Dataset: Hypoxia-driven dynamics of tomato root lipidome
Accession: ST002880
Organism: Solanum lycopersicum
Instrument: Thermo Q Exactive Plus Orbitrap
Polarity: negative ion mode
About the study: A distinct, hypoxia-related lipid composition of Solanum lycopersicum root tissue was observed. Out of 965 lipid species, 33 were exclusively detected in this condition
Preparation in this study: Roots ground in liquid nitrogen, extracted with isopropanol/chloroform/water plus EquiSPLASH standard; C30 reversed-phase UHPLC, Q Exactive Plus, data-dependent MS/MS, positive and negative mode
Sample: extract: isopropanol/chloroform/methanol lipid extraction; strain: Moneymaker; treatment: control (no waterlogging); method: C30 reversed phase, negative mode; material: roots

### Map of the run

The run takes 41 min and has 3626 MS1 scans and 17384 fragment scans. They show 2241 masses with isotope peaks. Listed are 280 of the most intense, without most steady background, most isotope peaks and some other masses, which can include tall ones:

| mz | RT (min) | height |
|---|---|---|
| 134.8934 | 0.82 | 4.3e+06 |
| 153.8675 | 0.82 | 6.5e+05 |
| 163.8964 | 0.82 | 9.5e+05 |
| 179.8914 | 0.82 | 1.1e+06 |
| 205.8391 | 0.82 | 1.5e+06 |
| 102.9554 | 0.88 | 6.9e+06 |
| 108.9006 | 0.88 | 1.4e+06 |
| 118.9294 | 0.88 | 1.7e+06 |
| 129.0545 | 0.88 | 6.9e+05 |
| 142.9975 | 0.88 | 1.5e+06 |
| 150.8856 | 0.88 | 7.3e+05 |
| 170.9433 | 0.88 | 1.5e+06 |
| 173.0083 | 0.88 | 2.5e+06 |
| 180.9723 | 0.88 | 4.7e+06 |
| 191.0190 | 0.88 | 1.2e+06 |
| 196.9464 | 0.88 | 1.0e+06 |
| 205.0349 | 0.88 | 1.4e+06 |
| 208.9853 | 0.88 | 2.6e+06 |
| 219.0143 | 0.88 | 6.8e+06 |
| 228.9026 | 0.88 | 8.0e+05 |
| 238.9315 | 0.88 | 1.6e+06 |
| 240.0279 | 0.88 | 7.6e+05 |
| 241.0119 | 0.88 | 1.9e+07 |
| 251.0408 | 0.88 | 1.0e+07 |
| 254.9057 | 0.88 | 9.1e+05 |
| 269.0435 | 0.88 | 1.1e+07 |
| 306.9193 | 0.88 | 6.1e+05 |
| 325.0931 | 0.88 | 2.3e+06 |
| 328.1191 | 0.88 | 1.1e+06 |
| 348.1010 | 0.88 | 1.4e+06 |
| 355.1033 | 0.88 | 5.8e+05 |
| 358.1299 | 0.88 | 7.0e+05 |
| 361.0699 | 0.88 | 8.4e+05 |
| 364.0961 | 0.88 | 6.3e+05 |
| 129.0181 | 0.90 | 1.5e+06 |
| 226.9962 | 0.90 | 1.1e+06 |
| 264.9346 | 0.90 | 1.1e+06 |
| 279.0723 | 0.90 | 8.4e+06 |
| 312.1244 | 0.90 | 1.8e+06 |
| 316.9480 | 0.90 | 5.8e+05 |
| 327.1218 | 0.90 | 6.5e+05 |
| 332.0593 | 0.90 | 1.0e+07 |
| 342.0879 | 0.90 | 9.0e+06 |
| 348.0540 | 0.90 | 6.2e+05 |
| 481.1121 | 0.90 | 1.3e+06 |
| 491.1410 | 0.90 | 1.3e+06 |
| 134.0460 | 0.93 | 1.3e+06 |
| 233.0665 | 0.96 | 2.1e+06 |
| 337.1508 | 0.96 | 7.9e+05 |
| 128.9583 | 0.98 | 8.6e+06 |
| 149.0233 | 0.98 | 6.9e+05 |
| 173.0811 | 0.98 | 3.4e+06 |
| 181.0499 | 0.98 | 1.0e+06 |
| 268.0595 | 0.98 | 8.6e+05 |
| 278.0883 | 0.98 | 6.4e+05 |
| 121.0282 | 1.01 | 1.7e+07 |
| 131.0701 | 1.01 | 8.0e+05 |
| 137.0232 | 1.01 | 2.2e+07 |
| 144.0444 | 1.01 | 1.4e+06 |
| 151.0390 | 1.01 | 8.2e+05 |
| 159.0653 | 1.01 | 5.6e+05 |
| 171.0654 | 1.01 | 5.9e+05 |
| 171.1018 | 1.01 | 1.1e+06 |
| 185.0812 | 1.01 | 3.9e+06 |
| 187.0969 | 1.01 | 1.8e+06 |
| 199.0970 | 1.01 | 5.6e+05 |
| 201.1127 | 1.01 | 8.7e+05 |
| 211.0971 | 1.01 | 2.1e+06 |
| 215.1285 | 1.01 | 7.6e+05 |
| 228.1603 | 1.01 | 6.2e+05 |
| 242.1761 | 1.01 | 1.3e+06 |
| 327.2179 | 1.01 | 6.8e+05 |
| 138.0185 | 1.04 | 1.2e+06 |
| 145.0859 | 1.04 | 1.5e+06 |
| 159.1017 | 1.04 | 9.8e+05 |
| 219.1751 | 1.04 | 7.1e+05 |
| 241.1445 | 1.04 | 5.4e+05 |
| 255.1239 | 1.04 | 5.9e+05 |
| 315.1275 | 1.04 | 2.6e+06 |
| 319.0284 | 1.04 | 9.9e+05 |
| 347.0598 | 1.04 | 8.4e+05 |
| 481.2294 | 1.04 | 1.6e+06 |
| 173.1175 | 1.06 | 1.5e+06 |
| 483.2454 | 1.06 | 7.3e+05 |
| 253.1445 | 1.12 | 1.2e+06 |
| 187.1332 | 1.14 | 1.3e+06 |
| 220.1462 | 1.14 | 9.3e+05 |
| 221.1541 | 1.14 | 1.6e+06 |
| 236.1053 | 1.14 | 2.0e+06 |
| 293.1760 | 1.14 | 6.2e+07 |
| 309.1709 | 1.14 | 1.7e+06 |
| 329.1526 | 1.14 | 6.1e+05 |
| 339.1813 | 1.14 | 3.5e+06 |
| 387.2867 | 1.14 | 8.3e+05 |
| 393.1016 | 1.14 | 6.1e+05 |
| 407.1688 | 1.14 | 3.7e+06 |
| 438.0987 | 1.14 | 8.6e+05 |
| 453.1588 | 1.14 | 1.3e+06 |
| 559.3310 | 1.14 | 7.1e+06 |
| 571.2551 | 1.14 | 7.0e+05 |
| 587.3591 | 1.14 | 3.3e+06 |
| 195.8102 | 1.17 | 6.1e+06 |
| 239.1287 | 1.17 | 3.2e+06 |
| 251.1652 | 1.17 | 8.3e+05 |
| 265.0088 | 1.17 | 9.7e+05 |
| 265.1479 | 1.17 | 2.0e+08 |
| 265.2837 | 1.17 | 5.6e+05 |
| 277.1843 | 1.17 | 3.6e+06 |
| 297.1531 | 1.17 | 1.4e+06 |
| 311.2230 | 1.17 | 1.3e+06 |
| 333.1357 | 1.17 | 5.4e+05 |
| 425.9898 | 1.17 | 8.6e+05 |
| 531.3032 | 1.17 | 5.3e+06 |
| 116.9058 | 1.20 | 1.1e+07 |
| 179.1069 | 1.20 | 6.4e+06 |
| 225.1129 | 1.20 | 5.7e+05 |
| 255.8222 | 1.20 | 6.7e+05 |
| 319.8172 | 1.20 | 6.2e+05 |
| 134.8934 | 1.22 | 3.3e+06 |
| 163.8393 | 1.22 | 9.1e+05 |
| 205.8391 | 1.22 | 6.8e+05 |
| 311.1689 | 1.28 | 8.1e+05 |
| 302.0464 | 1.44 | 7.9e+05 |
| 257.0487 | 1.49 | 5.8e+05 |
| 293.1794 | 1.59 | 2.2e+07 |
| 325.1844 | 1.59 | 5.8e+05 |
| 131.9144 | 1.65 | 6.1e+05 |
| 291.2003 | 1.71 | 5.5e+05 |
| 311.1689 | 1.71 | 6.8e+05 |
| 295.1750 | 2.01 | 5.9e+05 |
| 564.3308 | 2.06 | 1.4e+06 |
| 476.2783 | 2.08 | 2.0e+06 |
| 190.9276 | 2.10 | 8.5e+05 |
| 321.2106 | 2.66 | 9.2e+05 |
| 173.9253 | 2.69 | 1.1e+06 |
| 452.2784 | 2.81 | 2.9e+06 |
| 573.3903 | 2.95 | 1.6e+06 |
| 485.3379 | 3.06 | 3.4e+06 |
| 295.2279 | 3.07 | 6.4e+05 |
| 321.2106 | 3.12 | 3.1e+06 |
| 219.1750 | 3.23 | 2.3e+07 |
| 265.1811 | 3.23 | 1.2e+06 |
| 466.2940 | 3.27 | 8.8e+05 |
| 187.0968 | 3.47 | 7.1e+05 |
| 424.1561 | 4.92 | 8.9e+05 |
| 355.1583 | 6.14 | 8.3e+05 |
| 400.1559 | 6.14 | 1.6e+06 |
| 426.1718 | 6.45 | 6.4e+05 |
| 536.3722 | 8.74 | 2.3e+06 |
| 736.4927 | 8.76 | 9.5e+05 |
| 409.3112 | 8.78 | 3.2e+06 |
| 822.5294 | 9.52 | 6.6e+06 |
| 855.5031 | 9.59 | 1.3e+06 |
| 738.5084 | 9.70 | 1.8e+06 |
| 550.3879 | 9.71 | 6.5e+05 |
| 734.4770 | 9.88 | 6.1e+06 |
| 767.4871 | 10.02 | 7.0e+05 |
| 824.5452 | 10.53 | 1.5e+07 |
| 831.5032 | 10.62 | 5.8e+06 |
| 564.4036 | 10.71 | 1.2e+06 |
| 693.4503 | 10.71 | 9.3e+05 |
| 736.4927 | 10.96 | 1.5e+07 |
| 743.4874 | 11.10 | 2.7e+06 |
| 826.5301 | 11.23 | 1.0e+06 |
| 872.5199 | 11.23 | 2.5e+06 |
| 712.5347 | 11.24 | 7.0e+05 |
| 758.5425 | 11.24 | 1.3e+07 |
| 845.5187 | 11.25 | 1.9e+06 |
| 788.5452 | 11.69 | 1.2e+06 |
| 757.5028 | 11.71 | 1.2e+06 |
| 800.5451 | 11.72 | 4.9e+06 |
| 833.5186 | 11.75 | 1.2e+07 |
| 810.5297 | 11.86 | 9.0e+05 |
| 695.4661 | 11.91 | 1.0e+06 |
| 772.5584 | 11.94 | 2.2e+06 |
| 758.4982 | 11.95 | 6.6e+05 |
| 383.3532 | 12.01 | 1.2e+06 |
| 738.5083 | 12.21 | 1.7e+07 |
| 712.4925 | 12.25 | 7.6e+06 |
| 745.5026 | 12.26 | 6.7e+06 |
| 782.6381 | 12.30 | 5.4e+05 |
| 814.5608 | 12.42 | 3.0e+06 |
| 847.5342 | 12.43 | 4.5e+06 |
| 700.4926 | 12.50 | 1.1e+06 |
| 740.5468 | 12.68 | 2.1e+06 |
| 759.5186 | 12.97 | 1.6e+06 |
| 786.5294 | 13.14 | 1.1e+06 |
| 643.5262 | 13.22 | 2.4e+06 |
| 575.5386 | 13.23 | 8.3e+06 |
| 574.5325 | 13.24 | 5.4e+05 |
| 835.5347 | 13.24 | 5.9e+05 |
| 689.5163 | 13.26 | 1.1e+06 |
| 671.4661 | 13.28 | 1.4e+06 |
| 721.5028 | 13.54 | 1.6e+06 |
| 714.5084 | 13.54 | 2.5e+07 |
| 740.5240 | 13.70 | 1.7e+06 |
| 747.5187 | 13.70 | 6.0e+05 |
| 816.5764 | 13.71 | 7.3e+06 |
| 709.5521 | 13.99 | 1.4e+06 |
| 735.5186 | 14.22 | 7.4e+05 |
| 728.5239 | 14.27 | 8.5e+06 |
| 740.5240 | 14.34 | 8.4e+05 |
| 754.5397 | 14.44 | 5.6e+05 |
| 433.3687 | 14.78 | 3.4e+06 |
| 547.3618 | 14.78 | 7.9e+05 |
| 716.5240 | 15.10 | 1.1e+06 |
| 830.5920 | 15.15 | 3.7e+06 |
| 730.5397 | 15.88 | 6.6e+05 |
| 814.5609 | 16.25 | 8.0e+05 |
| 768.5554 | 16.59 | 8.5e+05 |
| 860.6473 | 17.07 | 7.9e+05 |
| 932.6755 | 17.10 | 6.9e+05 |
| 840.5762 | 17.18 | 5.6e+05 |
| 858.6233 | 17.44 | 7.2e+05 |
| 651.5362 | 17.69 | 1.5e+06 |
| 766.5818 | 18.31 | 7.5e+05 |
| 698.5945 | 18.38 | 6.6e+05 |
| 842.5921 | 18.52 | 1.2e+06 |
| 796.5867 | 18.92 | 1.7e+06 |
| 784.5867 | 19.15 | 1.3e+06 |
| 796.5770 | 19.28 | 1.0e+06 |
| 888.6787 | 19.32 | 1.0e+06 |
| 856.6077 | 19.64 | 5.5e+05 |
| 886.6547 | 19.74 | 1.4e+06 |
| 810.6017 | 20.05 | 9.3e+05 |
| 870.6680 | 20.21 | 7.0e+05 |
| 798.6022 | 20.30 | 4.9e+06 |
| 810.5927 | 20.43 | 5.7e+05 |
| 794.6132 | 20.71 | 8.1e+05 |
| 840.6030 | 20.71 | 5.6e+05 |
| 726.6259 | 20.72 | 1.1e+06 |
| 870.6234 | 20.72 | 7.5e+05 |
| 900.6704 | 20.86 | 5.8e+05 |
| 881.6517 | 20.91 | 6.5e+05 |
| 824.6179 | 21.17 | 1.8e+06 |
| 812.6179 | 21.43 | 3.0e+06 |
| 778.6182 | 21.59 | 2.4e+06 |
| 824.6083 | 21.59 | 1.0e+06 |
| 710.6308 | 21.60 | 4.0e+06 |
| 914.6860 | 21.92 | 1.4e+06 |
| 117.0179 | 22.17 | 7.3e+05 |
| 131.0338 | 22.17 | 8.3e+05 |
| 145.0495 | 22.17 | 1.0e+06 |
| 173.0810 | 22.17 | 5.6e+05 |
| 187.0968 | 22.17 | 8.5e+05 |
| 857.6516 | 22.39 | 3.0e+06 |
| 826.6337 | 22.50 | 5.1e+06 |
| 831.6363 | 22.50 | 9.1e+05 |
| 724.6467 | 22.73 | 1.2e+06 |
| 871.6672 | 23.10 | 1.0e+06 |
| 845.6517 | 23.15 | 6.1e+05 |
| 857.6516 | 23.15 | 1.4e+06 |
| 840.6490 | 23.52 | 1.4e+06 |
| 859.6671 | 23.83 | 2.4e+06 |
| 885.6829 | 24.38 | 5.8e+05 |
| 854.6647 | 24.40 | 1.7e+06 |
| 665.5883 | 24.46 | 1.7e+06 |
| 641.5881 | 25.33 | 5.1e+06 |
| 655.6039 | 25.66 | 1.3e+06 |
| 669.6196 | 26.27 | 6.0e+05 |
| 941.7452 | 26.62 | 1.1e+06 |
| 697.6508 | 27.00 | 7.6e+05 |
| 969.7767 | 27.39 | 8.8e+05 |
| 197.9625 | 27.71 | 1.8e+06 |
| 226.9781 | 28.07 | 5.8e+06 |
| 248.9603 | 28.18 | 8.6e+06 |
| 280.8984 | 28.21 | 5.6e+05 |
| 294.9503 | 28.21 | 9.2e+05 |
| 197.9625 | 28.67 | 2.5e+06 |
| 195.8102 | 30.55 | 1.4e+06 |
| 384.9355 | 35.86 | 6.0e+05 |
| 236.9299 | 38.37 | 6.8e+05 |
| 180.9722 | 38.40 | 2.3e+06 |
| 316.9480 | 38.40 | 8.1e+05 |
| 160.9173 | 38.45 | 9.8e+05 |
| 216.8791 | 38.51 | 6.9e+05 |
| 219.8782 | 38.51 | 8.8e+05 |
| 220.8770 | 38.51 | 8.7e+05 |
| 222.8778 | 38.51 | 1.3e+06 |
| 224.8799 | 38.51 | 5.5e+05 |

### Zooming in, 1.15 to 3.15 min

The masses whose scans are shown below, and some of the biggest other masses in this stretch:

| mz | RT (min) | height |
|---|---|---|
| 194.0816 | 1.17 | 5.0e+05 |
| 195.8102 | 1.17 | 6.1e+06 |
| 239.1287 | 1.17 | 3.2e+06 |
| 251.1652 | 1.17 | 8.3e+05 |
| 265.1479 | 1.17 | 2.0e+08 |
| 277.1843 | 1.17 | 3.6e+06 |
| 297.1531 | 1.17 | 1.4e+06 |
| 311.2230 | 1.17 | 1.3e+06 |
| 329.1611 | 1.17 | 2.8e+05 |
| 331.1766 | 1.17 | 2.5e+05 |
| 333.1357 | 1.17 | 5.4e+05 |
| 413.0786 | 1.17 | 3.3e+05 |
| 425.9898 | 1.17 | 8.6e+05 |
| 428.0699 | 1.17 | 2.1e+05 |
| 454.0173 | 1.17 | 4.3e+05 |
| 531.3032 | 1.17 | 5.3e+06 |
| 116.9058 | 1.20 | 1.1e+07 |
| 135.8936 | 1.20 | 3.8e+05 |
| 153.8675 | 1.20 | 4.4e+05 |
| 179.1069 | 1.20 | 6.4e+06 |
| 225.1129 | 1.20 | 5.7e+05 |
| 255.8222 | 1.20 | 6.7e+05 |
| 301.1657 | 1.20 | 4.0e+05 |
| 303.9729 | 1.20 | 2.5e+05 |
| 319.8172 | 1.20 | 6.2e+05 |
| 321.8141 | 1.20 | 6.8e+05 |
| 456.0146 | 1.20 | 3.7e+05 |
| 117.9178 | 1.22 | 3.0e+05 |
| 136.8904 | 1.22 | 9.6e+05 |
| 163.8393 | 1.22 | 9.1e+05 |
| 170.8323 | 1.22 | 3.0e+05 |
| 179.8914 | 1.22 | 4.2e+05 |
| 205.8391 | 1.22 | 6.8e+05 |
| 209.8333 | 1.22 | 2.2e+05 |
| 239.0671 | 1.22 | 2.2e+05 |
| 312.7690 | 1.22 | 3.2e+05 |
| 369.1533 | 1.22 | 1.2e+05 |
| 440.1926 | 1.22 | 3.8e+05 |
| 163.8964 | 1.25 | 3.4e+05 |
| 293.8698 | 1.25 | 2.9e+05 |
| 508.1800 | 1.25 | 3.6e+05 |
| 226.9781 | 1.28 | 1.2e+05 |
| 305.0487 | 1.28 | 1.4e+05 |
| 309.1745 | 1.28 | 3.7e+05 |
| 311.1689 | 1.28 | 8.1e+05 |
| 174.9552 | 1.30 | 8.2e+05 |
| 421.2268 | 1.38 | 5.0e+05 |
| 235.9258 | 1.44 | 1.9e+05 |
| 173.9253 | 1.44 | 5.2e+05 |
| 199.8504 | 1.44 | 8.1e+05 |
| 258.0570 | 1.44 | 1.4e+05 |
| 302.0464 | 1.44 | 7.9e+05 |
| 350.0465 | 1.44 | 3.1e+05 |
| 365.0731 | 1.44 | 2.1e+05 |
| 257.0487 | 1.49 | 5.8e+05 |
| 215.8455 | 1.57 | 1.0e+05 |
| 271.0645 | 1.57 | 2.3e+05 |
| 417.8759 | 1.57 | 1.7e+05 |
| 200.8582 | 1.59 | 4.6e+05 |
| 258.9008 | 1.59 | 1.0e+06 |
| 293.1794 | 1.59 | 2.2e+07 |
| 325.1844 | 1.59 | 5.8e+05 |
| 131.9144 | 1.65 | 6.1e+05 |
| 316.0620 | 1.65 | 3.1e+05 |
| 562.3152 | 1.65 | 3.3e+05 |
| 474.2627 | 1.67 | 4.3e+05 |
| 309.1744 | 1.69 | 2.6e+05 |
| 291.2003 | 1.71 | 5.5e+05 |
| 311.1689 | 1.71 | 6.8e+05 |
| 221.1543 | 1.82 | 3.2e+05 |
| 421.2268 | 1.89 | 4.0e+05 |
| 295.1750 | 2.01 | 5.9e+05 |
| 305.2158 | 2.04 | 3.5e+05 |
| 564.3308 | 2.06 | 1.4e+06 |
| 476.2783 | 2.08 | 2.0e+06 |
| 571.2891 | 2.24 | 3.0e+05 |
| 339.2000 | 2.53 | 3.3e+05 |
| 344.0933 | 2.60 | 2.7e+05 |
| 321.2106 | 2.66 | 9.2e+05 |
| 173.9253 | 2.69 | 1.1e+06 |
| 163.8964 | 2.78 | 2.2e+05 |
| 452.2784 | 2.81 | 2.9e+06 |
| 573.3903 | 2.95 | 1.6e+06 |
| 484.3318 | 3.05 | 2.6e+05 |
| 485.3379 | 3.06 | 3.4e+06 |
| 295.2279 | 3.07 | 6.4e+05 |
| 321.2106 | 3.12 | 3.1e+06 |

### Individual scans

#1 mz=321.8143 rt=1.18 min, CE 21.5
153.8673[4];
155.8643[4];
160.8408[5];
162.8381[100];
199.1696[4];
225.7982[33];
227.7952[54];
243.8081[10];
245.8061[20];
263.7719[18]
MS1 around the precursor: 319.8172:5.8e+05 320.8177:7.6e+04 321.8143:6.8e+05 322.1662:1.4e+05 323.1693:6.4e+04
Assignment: Likely inorganic or metal-containing ion. (p = 0.80)

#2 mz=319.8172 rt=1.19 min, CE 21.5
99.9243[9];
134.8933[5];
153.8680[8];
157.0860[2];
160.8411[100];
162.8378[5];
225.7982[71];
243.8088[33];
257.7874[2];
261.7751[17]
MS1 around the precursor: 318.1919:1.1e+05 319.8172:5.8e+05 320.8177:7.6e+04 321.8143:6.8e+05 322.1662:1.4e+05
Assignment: Likely inorganic or metal-containing ion. (p = 0.80)

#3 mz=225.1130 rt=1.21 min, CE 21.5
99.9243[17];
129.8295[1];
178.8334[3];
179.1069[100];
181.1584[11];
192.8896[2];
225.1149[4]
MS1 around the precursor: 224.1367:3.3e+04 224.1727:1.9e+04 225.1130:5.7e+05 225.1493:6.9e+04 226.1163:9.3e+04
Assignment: Best ion formula, uncertain: C12H17O4-. (p = 0.55).
Annotated peaks: m/z 225.1149 C12H17O4- precursor | m/z 179.1069 C11H15O2- (loss of CH2O2)

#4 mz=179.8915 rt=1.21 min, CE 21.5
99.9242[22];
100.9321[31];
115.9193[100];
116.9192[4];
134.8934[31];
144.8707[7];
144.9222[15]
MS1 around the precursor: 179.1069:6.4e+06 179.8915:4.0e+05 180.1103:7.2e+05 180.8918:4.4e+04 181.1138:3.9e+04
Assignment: Likely inorganic or metal-containing ion. (p = 0.80) The spectrum may be mixed.

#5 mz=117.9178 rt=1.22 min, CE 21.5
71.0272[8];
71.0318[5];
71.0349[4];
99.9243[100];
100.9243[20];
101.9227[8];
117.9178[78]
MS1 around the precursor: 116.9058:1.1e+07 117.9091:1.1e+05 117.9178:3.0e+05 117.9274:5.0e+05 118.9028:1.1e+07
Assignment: Likely inorganic or metal-containing ion. (p = 0.80) The spectrum may be mixed.

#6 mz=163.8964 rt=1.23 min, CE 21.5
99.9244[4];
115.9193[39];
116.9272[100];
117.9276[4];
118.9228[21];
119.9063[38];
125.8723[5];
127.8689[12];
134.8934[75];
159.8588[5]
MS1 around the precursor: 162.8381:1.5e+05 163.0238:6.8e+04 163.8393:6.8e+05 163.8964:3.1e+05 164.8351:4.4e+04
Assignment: Likely inorganic or metal-containing ion. (p = 0.80) The spectrum may be mixed.

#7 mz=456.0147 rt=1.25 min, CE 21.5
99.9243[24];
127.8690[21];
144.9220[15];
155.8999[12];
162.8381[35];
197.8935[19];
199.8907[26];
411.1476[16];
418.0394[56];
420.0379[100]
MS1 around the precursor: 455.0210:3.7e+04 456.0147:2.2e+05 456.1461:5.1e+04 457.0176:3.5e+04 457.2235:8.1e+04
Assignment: Likely inorganic or metal-containing ion. (p = 0.80)

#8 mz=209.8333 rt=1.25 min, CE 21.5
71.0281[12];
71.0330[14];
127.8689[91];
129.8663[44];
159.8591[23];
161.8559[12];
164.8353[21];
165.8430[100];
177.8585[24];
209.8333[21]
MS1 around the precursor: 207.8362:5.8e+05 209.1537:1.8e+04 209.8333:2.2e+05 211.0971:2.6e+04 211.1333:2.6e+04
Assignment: Likely inorganic or metal-containing ion. (p = 0.80)

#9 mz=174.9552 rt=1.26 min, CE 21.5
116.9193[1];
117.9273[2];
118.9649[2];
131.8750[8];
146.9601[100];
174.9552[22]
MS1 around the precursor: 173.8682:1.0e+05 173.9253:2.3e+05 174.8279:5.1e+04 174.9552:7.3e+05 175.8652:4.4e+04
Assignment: Likely inorganic or metal-containing ion. (p = 0.80)

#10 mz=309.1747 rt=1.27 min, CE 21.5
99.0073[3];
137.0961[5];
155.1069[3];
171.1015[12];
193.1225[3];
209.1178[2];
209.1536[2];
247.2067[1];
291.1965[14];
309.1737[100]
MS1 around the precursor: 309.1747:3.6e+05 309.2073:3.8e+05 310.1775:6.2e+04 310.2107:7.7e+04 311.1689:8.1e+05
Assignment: Best ion formula, uncertain: C14H29O5S-. This spectrum alone may not be enough to confirm it. The spectrum may be mixed.

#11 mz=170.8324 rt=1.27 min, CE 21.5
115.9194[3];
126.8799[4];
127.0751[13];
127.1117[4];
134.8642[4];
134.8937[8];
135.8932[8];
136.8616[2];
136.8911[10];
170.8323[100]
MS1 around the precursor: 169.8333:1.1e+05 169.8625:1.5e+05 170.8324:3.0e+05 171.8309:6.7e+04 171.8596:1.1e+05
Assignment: Likely inorganic or metal-containing ion. (p = 0.80)

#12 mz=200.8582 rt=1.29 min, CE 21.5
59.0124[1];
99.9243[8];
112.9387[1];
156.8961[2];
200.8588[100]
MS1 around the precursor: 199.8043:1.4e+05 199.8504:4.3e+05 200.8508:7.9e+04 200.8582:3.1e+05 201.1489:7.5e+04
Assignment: Likely inorganic or metal-containing ion. (p = 0.80)

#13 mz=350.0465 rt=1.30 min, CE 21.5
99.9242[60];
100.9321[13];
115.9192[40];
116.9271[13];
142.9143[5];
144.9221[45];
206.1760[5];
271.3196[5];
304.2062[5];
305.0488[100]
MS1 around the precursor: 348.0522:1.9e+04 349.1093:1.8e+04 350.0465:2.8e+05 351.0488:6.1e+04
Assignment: Likely inorganic or metal-containing ion. (p = 0.80)

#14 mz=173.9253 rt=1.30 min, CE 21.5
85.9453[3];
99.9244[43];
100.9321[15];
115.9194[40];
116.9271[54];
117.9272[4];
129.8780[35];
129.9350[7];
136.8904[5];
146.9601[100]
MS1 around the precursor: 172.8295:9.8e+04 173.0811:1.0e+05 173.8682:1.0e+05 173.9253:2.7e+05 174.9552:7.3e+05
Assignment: Likely inorganic or metal-containing ion. (p = 0.80)

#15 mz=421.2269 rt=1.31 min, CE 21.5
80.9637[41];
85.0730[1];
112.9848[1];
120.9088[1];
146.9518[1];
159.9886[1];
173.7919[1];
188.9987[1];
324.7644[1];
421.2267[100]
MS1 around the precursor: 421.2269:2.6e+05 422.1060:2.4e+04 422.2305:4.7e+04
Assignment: Ion C20H37O7S-, likely [M-H]- of C20H38O7S; structure open.

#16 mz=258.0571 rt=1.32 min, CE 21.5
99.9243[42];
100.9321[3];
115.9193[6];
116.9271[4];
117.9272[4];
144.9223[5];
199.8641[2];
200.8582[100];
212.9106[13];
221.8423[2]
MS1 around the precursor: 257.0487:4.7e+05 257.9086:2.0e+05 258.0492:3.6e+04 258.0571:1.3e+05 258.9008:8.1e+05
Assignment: Likely inorganic or metal-containing ion. (p = 0.80) The spectrum may be mixed.

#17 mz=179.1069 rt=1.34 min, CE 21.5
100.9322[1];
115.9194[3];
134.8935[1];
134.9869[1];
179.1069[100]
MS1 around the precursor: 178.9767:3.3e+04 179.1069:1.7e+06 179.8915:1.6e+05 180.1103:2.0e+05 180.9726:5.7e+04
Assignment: Likely inorganic or metal-containing ion. (p = 0.80)

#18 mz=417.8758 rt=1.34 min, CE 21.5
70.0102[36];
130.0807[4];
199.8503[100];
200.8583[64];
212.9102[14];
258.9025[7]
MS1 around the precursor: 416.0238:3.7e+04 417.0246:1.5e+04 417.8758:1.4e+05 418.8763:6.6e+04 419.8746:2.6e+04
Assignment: Likely inorganic or metal-containing ion. (p = 0.80)

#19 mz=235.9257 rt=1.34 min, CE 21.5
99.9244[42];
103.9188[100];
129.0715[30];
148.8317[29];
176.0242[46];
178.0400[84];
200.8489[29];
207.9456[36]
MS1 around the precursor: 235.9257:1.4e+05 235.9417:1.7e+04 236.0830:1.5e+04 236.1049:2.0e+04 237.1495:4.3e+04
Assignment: Likely inorganic or metal-containing ion. This scan alone may not settle the call. (p = 0.78)

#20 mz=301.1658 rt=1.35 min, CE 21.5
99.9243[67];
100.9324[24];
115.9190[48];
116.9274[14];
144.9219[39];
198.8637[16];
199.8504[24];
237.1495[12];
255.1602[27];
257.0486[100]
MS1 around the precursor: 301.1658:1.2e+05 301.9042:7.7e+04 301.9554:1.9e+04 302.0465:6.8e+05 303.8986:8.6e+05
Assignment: The ion is C15H25O6-. Some main peaks are unassigned, so the spectrum may be mixed.

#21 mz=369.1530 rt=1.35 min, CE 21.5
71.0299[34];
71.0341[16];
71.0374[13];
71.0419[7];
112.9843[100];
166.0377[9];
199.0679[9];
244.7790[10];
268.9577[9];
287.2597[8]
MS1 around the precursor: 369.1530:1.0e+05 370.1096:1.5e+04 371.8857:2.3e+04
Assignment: Best ion formula, uncertain: C16H26NaO8-. Another ion of the same compound would help confirm this.

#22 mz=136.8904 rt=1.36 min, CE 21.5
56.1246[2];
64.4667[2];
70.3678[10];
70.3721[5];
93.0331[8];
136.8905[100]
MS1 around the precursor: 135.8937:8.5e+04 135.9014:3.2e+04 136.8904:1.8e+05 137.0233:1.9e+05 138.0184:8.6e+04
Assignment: Likely inorganic or metal-containing ion. This scan alone may not settle the call. (p = 0.78) The spectrum may be mixed.

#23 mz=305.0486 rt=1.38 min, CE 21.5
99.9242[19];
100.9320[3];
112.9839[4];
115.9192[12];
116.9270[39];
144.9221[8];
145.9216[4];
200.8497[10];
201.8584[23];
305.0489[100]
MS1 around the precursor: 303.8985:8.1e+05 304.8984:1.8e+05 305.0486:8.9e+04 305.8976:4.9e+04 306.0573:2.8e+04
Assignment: Likely inorganic or metal-containing ion. (p = 0.80) The spectrum may be mixed.

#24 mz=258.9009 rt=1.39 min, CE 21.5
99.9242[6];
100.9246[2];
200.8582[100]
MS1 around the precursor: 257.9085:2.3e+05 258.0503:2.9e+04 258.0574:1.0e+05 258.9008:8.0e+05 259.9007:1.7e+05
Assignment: Likely inorganic or metal-containing ion. This scan alone may not settle the call. (p = 0.78)

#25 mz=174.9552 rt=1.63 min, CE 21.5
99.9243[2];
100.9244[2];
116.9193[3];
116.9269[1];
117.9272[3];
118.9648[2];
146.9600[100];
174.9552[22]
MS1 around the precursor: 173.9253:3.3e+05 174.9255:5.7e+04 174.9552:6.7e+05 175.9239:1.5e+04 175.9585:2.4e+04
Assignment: Likely inorganic or metal-containing ion. (p = 0.80)

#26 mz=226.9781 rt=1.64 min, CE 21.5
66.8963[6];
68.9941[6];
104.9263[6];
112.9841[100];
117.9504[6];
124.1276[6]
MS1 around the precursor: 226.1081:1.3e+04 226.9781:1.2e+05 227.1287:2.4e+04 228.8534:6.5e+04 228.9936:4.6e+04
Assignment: Likely inorganic or metal-containing ion. (p = 0.65)

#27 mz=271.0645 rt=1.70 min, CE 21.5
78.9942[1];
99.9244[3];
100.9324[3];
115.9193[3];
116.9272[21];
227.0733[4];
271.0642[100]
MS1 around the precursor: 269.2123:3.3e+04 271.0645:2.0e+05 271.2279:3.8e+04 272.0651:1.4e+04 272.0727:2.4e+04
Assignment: Likely inorganic or metal-containing ion. (p = 0.80)

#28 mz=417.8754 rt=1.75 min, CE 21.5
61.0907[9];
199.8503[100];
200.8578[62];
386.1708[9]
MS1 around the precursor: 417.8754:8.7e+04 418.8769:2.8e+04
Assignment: Likely inorganic or metal-containing ion. (p = 0.65)

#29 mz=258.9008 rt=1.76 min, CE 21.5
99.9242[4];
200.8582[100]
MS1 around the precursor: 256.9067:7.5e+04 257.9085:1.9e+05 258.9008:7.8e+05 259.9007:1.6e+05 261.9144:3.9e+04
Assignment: Likely inorganic or metal-containing ion. This scan alone may not settle the call. (p = 0.78)

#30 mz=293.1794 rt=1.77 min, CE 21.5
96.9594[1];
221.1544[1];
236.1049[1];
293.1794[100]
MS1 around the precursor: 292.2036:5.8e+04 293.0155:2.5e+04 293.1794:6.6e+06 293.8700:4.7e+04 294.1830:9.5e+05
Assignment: [M-H]- of C14H30O4S; probably Myristyl sulfate, CCCCCCCCCCCCCCOS(=O)(=O)O or a near isomer. (p = 0.79).
Annotated peaks: m/z 293.1794 C14H29O4S- precursor | m/z 221.1544 C14H21O2- | m/z 96.9594 HO4S-

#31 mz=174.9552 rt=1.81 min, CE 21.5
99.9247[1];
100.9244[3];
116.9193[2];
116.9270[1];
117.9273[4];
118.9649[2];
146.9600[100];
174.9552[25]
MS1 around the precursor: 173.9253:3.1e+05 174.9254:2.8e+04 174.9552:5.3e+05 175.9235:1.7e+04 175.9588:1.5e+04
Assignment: Likely inorganic or metal-containing ion. (p = 0.80)

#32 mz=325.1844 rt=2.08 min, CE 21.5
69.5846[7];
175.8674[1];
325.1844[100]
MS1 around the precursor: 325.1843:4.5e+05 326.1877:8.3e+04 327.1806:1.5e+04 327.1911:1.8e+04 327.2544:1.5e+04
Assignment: The ion is C18H29O3S-. This scan alone may not settle the call.

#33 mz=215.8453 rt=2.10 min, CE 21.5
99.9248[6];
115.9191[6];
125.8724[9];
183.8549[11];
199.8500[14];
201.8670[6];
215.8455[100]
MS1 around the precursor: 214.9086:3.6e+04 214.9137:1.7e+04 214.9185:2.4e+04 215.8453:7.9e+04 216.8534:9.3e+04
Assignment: Likely inorganic or metal-containing ion. (p = 0.80)

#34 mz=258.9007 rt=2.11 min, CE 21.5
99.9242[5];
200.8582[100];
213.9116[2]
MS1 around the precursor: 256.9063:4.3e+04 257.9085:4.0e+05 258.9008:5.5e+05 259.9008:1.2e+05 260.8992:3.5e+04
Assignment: Likely inorganic or metal-containing ion. This scan alone may not settle the call. (p = 0.78)

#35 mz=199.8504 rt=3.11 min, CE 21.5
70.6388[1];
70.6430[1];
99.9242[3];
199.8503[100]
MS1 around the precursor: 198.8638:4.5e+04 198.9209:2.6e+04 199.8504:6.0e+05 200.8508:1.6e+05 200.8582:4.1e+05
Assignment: Likely inorganic or metal-containing ion. This scan alone may not settle the call. (p = 0.78)

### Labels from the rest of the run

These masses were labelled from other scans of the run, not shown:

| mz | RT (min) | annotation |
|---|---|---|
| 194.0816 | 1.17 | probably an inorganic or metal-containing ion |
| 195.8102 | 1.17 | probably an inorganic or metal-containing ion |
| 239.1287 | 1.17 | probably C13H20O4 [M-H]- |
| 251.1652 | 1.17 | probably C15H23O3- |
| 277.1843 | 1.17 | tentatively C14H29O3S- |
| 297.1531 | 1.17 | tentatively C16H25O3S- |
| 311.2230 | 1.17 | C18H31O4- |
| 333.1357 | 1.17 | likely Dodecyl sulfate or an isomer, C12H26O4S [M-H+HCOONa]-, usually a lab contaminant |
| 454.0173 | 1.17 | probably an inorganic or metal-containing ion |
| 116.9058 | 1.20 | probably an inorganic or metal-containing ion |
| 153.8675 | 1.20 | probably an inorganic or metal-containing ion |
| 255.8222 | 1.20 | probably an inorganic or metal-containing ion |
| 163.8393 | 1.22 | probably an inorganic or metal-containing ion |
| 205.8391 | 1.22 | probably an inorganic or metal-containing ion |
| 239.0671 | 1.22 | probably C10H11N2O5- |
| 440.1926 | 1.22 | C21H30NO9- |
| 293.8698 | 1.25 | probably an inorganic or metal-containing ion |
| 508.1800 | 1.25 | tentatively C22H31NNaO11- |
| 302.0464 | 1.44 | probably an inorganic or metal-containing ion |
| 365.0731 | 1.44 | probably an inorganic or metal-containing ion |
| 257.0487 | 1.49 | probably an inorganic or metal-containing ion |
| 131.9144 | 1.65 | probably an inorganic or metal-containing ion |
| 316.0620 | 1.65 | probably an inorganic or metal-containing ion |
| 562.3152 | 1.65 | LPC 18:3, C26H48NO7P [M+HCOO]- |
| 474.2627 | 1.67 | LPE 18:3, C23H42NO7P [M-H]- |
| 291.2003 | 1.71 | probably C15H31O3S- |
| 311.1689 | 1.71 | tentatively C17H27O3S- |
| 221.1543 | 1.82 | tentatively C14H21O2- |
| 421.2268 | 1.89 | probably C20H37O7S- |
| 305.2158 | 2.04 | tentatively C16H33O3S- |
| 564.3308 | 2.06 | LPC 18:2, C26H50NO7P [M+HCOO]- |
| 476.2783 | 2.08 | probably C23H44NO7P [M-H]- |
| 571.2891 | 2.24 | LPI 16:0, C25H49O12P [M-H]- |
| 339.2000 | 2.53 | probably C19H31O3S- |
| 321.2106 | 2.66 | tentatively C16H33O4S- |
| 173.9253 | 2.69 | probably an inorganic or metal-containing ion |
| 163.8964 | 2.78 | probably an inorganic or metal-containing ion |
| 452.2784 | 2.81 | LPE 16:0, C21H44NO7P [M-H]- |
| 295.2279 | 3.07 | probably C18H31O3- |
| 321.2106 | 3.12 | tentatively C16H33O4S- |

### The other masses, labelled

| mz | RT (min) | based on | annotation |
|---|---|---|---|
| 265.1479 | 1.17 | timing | probably [M-H]- of the molecule that gives 333.1357 (likely Dodecyl sulfate or an isomer), usually a lab contaminant |
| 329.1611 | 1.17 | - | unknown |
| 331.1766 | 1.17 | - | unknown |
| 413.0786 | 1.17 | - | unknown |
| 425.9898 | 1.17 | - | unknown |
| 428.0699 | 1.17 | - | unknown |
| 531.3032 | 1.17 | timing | probably [2M-H]- of the molecule that gives 333.1357 (likely Dodecyl sulfate or an isomer), usually a lab contaminant |
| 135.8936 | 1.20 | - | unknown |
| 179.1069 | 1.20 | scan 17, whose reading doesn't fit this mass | unknown |
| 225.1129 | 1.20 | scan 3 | tentatively C12H17O4- |
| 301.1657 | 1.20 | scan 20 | probably C15H25O6- (the spectrum may be mixed) |
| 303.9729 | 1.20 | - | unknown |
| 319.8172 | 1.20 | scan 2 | probably an inorganic or metal-containing ion |
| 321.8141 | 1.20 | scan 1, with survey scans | probably an isotope peak of 319.8172 |
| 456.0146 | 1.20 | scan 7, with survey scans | probably an isotope peak of 454.0173 |
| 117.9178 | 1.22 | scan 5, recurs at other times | probably an inorganic or metal-containing ion (perhaps background, or a peak's tail) |
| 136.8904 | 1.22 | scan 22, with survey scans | probably an isotope peak of 134.8934 |
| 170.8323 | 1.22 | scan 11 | probably an inorganic or metal-containing ion |
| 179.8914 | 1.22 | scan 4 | probably an inorganic or metal-containing ion |
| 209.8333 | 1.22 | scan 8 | probably an inorganic or metal-containing ion |
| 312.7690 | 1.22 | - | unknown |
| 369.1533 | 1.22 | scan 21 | tentatively C16H26NaO8- |
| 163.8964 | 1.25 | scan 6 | probably an inorganic or metal-containing ion |
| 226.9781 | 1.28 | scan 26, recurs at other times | probably an inorganic or metal-containing ion (perhaps background, or a peak's tail) |
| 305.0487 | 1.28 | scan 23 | probably an inorganic or metal-containing ion |
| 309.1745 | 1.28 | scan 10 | tentatively C14H29O5S- (the spectrum may be mixed) |
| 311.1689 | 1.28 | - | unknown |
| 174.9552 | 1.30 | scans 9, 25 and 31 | probably an inorganic or metal-containing ion |
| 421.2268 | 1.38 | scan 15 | probably C20H38O7S [M-H]- |
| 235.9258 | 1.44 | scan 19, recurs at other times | probably an inorganic or metal-containing ion (perhaps background, or a peak's tail) |
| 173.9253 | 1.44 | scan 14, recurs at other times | probably an inorganic or metal-containing ion (perhaps background, or a peak's tail) |
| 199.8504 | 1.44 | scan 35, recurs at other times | probably an inorganic or metal-containing ion (perhaps background, or a peak's tail) |
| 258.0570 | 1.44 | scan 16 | probably an inorganic or metal-containing ion |
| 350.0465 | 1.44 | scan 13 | probably an inorganic or metal-containing ion |
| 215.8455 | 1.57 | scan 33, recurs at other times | probably an inorganic or metal-containing ion (perhaps background, or a peak's tail) |
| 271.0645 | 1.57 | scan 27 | probably an inorganic or metal-containing ion |
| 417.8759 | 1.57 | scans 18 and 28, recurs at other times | probably an inorganic or metal-containing ion (perhaps background, or a peak's tail) |
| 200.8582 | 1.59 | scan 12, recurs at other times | probably an inorganic or metal-containing ion (perhaps background, or a peak's tail) |
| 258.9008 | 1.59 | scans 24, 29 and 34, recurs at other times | probably an inorganic or metal-containing ion (perhaps background, or a peak's tail) |
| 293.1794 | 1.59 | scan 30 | likely Myristyl sulfate or an isomer, C14H30O4S [M-H]-, usually a lab contaminant |
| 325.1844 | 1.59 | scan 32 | probably C18H29O3S- |
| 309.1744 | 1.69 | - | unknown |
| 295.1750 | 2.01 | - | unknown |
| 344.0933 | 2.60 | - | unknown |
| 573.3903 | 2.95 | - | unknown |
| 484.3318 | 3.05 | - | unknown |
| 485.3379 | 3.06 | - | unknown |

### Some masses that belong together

- At 1.17 min, 3 masses probably come from one molecule, likely Dodecyl sulfate or an isomer (C12H26O4S), usually a lab contaminant: 333.1357 [M-H+HCOONa]-, 265.1479 [M-H]- and 531.3032 [2M-H]-.